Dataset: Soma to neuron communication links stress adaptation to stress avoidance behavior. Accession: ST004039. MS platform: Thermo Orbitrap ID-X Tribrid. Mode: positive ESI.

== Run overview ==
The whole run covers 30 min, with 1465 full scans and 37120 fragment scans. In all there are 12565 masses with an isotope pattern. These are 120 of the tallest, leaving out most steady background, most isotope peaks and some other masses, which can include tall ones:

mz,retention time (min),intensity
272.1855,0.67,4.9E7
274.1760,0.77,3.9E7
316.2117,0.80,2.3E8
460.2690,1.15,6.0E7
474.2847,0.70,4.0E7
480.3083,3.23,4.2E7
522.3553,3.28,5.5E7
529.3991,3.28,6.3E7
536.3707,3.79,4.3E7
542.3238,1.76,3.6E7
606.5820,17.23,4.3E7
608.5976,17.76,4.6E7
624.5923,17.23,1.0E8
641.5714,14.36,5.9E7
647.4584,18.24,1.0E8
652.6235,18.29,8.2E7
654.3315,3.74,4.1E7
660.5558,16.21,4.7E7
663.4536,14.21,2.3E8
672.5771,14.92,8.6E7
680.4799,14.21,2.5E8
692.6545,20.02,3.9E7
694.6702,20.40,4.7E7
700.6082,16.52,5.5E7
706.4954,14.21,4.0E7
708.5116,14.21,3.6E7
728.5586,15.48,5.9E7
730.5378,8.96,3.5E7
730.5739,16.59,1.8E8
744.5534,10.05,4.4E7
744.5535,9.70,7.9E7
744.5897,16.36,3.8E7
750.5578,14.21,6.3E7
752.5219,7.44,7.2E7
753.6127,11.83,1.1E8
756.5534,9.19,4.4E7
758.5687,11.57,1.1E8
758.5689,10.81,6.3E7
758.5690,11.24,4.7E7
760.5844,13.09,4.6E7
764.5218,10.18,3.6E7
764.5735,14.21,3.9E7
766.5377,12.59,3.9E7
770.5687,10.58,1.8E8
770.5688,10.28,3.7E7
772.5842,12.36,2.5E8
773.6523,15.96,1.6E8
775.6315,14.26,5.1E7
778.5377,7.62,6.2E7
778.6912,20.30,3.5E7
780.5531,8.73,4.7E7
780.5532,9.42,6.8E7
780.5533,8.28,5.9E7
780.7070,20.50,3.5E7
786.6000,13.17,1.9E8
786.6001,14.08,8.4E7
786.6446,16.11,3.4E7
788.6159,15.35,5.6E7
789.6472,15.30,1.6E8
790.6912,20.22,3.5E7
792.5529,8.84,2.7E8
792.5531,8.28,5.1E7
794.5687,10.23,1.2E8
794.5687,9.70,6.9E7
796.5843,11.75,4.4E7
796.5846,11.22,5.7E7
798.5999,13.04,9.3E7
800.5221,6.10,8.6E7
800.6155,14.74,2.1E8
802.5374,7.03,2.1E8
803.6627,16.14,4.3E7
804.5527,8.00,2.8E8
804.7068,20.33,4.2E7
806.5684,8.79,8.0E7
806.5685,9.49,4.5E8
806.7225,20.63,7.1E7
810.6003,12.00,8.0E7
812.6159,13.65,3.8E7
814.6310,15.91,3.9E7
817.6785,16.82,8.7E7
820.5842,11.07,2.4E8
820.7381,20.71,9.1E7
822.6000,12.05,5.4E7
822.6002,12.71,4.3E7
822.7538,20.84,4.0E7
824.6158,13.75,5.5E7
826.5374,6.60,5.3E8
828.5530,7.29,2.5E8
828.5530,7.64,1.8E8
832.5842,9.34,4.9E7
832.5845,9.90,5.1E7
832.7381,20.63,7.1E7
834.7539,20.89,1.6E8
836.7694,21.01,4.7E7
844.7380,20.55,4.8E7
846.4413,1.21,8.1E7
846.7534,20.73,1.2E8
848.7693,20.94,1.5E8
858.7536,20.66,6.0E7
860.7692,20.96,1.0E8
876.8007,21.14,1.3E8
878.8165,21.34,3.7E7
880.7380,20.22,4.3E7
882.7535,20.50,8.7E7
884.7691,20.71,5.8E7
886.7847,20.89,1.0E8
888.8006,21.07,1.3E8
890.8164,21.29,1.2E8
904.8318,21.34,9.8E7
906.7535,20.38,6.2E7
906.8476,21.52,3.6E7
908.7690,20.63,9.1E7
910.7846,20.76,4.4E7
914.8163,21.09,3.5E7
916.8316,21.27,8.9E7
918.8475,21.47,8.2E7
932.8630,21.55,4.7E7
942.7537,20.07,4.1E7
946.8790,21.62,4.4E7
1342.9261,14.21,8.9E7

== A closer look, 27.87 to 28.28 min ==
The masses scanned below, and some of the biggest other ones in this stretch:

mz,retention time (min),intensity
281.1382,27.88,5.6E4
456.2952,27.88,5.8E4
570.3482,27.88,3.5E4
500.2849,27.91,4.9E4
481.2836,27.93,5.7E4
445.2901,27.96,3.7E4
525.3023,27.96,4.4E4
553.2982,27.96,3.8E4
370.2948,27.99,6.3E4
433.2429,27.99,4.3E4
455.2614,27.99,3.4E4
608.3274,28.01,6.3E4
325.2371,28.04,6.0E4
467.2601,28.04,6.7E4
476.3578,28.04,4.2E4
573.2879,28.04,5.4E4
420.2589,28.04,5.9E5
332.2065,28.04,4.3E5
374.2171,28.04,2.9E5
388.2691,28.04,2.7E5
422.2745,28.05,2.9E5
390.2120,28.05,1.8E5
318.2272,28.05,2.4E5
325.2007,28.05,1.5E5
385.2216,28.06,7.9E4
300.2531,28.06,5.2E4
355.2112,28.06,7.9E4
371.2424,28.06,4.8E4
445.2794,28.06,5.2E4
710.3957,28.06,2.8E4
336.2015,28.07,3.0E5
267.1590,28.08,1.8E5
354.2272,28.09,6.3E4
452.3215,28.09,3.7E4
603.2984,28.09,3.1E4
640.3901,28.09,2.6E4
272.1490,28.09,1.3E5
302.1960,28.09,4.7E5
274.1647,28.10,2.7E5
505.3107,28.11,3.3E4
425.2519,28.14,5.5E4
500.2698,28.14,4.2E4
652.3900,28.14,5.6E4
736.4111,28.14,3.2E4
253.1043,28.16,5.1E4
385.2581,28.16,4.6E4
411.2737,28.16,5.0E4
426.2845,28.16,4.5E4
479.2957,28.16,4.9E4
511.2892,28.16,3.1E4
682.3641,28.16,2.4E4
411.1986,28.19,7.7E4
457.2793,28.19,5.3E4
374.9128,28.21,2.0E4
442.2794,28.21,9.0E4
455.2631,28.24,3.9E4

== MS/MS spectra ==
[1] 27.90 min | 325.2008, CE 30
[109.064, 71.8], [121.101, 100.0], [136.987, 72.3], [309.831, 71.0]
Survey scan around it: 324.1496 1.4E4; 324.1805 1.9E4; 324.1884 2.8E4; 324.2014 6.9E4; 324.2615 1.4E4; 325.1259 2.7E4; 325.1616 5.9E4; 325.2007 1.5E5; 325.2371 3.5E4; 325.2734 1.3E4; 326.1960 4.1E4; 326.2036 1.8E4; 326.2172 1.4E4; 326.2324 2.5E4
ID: Fragments: 121.101 C9H13+, 109.064 C7H9O+. Best ion formula, uncertain: C18H29O5+.

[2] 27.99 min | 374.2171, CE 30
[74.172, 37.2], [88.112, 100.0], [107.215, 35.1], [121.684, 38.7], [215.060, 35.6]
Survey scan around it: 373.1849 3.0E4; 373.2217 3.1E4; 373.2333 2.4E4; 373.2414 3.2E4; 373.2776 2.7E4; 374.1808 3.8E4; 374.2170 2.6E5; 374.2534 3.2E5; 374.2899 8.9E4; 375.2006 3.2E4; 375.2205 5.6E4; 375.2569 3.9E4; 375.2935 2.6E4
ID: Best ion formula, uncertain: C18H32NO7+. This scan alone may not settle the call. Much of the strong signal is not assigned to this ion. The spectrum may be mixed.

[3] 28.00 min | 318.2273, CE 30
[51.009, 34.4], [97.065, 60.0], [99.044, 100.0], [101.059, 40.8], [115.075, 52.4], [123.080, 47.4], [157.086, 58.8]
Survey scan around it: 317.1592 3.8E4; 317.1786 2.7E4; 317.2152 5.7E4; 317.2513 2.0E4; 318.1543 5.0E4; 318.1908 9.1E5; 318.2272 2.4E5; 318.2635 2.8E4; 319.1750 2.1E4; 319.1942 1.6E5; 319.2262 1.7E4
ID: Fragment formulas: 157.086 C8H13O3+, 123.080 C8H11O+, 115.075 C6H11O2+, 101.059 C5H9O2+, 99.044 C5H7O2+, 97.065 C6H9O+. Best ion formula, uncertain: C16H32NO5+. The spectrum may be mixed.

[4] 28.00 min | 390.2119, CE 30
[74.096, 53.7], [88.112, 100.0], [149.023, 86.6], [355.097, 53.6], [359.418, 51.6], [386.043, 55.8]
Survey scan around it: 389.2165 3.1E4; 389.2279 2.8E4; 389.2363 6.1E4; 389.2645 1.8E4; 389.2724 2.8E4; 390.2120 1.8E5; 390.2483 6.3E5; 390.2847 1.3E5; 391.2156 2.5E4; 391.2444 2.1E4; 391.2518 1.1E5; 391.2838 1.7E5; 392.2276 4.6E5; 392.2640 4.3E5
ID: Best ion formula, uncertain: C18H32NO8+. This scan alone may not settle the call. The spectrum may be mixed.

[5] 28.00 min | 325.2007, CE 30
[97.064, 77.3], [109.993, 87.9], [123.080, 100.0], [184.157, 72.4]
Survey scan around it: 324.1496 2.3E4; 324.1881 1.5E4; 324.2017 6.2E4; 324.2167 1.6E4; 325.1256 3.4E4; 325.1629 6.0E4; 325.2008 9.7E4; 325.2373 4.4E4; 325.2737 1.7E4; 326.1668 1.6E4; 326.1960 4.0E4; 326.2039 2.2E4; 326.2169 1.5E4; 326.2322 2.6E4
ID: Ion formula C18H29O5+; adduct and structure open. This scan alone may not settle the call. The spectrum may be mixed.

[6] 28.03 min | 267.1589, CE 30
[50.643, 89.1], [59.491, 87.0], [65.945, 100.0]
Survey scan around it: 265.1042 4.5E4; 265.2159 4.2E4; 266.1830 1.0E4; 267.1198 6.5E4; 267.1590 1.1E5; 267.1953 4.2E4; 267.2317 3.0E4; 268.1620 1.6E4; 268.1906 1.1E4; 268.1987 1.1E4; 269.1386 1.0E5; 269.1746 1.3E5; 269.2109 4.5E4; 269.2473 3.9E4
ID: Best ion formula, uncertain: C15H23O4+. This scan alone may not settle the call. Much of the strong signal is not assigned to this ion. The spectrum may be mixed.

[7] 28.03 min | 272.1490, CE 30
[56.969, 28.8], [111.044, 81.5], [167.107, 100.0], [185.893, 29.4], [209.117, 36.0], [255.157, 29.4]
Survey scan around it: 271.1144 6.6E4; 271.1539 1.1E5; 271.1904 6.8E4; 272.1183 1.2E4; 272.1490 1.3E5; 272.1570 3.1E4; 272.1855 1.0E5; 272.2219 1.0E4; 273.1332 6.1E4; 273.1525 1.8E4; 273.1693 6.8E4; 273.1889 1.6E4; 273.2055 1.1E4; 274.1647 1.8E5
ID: Peaks explained: 209.117 C12H17O3+, 167.107 C10H15O2+, 111.044 C6H7O2+. Best ion formula, uncertain: C13H22NO5+. The spectrum may be mixed.

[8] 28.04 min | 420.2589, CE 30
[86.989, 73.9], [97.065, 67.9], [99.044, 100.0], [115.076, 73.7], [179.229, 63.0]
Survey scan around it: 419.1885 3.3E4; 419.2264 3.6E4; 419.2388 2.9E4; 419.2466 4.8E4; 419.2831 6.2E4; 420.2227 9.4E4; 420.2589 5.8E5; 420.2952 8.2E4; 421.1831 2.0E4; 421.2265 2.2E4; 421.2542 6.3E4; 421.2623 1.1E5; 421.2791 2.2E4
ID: Best ion formula, uncertain: C20H38NO8+. This scan alone may not settle the call.

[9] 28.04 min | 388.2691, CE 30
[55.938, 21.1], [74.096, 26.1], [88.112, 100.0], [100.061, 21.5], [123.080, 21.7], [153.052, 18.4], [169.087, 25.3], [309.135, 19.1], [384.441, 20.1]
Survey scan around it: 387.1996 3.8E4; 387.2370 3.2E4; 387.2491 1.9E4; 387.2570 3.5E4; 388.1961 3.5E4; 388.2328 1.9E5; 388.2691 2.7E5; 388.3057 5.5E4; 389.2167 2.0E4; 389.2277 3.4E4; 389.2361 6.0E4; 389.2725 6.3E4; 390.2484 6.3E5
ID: Best ion formula, uncertain: C20H38NO6+. This scan alone may not settle the call. The spectrum may be mixed.

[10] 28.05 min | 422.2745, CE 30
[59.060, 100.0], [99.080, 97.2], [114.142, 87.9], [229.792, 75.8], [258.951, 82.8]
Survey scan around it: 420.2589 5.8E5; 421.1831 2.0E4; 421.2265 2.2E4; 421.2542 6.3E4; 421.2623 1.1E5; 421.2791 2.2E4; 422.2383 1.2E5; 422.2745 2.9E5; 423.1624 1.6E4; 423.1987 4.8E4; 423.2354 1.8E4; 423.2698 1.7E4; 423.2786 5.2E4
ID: Best ion formula, uncertain: C20H40NO8+. Another ion of the same compound would help confirm this. Much of the strong signal is not assigned to this ion.

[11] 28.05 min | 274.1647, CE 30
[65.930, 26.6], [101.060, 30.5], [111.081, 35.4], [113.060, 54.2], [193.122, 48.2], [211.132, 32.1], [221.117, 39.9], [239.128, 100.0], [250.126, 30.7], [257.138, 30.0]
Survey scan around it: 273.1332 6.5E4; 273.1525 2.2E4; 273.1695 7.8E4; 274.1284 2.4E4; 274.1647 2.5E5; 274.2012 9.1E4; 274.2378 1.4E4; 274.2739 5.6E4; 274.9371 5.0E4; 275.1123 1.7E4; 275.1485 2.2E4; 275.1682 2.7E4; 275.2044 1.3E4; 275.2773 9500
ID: Peaks explained: 239.128 C13H19O4+, 193.122 C12H17O2+, 113.060 C6H9O2+. Likely formula C13H20O5 ([M+NH4]+, ion C13H24NO5+).
Chance of each structure for C13H20O5 [M+NH4]+: CC1CC(C)(C2OC(=O)C(C)C(O)C2C)OC1=O, p=0.19 | CC(=O)C1(C)CC2(O)CC(C)(C(C)=O)OC2(C)O1, p=0.08 | none of these, p=0.73

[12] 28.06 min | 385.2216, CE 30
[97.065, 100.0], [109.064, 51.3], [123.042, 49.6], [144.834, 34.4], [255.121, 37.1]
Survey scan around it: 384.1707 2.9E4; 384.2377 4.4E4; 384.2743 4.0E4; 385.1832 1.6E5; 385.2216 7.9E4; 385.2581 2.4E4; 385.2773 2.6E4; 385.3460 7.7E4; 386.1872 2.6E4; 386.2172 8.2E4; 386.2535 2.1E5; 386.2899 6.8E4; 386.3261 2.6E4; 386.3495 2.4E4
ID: Best ion formula, uncertain: C20H33O7+. Another ion of the same compound would help confirm this. The spectrum may be mixed.

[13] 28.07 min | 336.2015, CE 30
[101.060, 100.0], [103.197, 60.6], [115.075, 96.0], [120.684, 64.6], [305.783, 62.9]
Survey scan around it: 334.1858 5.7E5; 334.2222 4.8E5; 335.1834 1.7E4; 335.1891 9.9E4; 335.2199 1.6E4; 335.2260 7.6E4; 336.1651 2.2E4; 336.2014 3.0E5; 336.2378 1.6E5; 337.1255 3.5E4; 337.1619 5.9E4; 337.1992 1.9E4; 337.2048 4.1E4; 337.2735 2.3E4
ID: Assigned ions: 115.075 C6H11O2+, 101.060 C5H9O2+. Ion formula C15H30NO7+; adduct and structure open.

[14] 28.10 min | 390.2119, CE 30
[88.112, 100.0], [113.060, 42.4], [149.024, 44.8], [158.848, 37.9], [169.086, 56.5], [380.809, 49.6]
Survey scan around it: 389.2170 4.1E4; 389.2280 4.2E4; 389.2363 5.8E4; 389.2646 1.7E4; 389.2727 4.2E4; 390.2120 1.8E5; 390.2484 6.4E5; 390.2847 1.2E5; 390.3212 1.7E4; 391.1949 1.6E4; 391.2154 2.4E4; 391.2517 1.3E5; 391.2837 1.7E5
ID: Best ion formula, uncertain: C18H32NO8+. This scan alone may not settle the call. The spectrum may be mixed.

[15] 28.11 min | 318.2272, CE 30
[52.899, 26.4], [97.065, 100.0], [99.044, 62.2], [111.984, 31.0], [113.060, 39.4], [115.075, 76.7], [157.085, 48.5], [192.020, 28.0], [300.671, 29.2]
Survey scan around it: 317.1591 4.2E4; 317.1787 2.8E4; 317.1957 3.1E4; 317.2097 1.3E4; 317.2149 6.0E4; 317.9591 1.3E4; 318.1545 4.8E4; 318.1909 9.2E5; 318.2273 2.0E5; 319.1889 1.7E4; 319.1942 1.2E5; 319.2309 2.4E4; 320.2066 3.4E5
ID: Assigned ions: 157.085 C8H13O3+, 115.075 C6H11O2+, 99.044 C5H7O2+, 97.065 C6H9O+. Best ion formula, uncertain: C16H32NO5+. The spectrum may be mixed.

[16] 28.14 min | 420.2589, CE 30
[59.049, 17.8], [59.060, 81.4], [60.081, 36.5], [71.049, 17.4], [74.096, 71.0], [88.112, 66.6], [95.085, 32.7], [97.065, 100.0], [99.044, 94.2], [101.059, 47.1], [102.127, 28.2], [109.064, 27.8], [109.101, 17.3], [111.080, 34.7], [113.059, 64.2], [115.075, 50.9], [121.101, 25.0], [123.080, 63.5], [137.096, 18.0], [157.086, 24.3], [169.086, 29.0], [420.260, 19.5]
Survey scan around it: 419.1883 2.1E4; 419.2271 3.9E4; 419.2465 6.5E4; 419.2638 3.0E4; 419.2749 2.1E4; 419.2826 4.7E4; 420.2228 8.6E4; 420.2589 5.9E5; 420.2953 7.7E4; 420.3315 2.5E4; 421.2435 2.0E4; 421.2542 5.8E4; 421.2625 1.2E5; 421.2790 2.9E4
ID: Assigned product ions: 123.080 C8H11O+, 115.075 C6H11O2+, 113.059 C6H9O2+, 101.059 C5H9O2+, 99.044 C5H7O2+, 97.065 C6H9O+. Best ion formula, uncertain: C20H38NO8+.

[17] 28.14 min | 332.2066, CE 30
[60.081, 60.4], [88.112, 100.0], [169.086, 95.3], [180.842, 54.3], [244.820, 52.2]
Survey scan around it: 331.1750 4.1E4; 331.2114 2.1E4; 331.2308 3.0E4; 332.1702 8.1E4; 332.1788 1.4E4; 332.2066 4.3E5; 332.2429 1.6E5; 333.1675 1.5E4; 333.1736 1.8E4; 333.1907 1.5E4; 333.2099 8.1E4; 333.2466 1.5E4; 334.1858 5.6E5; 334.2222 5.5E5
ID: Fragment formulas: 169.086 C9H13O3+, 88.112 C5H14N+, 60.081 C3H10N+. Best ion formula, uncertain: C16H30NO6+.

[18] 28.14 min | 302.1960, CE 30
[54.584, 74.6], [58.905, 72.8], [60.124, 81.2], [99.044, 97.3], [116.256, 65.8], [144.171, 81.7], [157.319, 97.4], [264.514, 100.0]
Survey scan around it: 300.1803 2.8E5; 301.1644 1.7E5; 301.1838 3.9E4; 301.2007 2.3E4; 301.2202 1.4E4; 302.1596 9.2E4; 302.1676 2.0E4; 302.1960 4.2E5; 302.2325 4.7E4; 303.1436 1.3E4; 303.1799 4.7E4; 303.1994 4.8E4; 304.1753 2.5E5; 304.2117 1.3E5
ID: Best ion formula, uncertain: C15H28NO5+. Much of the strong signal is not assigned to this ion.

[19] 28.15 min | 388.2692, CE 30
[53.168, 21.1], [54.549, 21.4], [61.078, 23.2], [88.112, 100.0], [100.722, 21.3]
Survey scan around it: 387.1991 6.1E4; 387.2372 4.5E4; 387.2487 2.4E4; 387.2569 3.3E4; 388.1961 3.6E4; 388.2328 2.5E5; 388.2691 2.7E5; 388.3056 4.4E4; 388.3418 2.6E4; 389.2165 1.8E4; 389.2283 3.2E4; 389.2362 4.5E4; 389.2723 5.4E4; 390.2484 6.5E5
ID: Best ion formula, uncertain: C20H38NO6+. This scan alone may not settle the call. The spectrum may be mixed.

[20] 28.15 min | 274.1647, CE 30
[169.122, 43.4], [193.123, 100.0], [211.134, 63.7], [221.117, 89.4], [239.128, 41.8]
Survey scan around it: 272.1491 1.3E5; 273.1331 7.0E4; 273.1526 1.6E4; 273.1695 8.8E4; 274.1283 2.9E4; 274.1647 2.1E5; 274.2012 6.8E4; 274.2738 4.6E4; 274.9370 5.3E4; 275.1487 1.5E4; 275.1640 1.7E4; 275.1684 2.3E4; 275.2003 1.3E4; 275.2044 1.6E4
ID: Peaks explained: 221.117 C13H17O3+, 193.123 C12H17O2+, 169.122 C10H17O2+. Likely formula C13H20O5 ([M+NH4]+, ion C13H24NO5+).

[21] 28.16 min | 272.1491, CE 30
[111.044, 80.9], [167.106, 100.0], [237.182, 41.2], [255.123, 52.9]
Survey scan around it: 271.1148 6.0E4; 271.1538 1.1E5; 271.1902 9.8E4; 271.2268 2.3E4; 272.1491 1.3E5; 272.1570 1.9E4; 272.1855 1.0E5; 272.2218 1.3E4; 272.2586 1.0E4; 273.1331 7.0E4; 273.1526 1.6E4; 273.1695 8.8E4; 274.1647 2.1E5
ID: Losses from the precursor: NH3 to 255.123. Fragment formulas: 255.123 C13H19O5+, 167.106 C10H15O2+, 111.044 C6H7O2+. Best ion formula, uncertain: C13H22NO5+. The spectrum may be mixed.

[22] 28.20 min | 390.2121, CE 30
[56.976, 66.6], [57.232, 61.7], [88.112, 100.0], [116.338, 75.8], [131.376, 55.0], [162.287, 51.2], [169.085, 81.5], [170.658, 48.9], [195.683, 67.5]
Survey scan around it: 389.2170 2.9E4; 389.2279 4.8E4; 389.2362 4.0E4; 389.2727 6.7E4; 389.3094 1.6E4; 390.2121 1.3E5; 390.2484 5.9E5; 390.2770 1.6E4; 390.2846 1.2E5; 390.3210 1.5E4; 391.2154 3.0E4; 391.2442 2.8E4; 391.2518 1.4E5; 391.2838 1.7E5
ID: Best ion formula, uncertain: C18H32NO8+. This scan alone may not settle the call. Much of the strong signal is not assigned to this ion. The spectrum may be mixed.

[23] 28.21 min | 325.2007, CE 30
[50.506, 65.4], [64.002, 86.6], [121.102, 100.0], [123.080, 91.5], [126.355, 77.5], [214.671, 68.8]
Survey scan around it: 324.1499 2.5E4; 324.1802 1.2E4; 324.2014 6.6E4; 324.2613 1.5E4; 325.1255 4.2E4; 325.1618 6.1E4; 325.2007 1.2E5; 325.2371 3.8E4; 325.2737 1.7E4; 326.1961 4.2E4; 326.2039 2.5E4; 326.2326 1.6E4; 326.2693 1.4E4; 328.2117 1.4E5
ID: Ion formula C18H29O5+; adduct and structure open. This scan alone may not settle the call. Much of the strong signal is not assigned to this ion. The spectrum may be mixed.

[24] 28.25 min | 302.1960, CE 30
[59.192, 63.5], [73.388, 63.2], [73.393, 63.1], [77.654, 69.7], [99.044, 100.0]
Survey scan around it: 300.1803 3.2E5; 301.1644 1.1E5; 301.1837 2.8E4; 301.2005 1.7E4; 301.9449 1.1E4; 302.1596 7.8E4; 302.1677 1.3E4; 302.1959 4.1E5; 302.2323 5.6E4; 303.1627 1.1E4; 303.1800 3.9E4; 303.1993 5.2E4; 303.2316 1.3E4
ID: Ion formula C15H28NO5+; adduct and structure open. This scan alone may not settle the call. Much of the strong signal is not assigned to this ion.

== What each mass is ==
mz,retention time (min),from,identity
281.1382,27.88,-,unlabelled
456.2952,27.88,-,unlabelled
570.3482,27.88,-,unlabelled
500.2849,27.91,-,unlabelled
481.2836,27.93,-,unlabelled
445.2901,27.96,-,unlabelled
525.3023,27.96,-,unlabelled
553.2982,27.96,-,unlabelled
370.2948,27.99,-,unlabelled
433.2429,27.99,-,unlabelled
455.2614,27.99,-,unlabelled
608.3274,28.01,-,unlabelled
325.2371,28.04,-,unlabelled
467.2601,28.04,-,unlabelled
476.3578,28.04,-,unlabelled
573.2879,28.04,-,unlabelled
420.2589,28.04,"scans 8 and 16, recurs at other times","tentatively C20H38NO8+ (perhaps background, or a peak's tail)"
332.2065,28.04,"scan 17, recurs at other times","tentatively C16H30NO6+ (perhaps background, or a peak's tail)"
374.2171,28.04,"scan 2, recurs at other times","tentatively C18H32NO7+ (the spectrum may be mixed) (perhaps background, or a peak's tail)"
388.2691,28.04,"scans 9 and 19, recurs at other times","tentatively C20H38NO6+ (the spectrum may be mixed) (perhaps background, or a peak's tail)"
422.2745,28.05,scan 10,tentatively C20H40NO8+ (the spectrum may be mixed)
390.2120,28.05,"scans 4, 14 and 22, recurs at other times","tentatively C18H32NO8+ (the spectrum may be mixed) (perhaps background, or a peak's tail)"
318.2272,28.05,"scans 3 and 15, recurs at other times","tentatively C16H32NO5+ (the spectrum may be mixed) (perhaps background, or a peak's tail)"
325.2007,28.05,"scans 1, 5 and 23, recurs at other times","tentatively C18H29O5+ (perhaps background, or a peak's tail)"
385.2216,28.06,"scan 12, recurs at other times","tentatively C20H33O7+ (the spectrum may be mixed) (perhaps background, or a peak's tail)"
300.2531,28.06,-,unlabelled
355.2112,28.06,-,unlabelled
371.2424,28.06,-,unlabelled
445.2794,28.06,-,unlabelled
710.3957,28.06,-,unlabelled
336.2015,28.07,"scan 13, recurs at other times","C15H30NO7+ (perhaps background, or a peak's tail)"
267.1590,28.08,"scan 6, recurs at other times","tentatively C15H23O4+ (the spectrum may be mixed) (perhaps background, or a peak's tail)"
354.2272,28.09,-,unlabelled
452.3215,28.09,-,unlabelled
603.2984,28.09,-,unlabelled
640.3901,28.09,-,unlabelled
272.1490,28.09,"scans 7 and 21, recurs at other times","tentatively C13H22NO5+ (the spectrum may be mixed) (perhaps background, or a peak's tail)"
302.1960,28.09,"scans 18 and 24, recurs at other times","tentatively C15H28NO5+ (the spectrum may be mixed) (perhaps background, or a peak's tail)"
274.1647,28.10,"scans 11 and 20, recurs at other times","probably C13H20O5 [M+NH4]+ (perhaps background, or a peak's tail)"
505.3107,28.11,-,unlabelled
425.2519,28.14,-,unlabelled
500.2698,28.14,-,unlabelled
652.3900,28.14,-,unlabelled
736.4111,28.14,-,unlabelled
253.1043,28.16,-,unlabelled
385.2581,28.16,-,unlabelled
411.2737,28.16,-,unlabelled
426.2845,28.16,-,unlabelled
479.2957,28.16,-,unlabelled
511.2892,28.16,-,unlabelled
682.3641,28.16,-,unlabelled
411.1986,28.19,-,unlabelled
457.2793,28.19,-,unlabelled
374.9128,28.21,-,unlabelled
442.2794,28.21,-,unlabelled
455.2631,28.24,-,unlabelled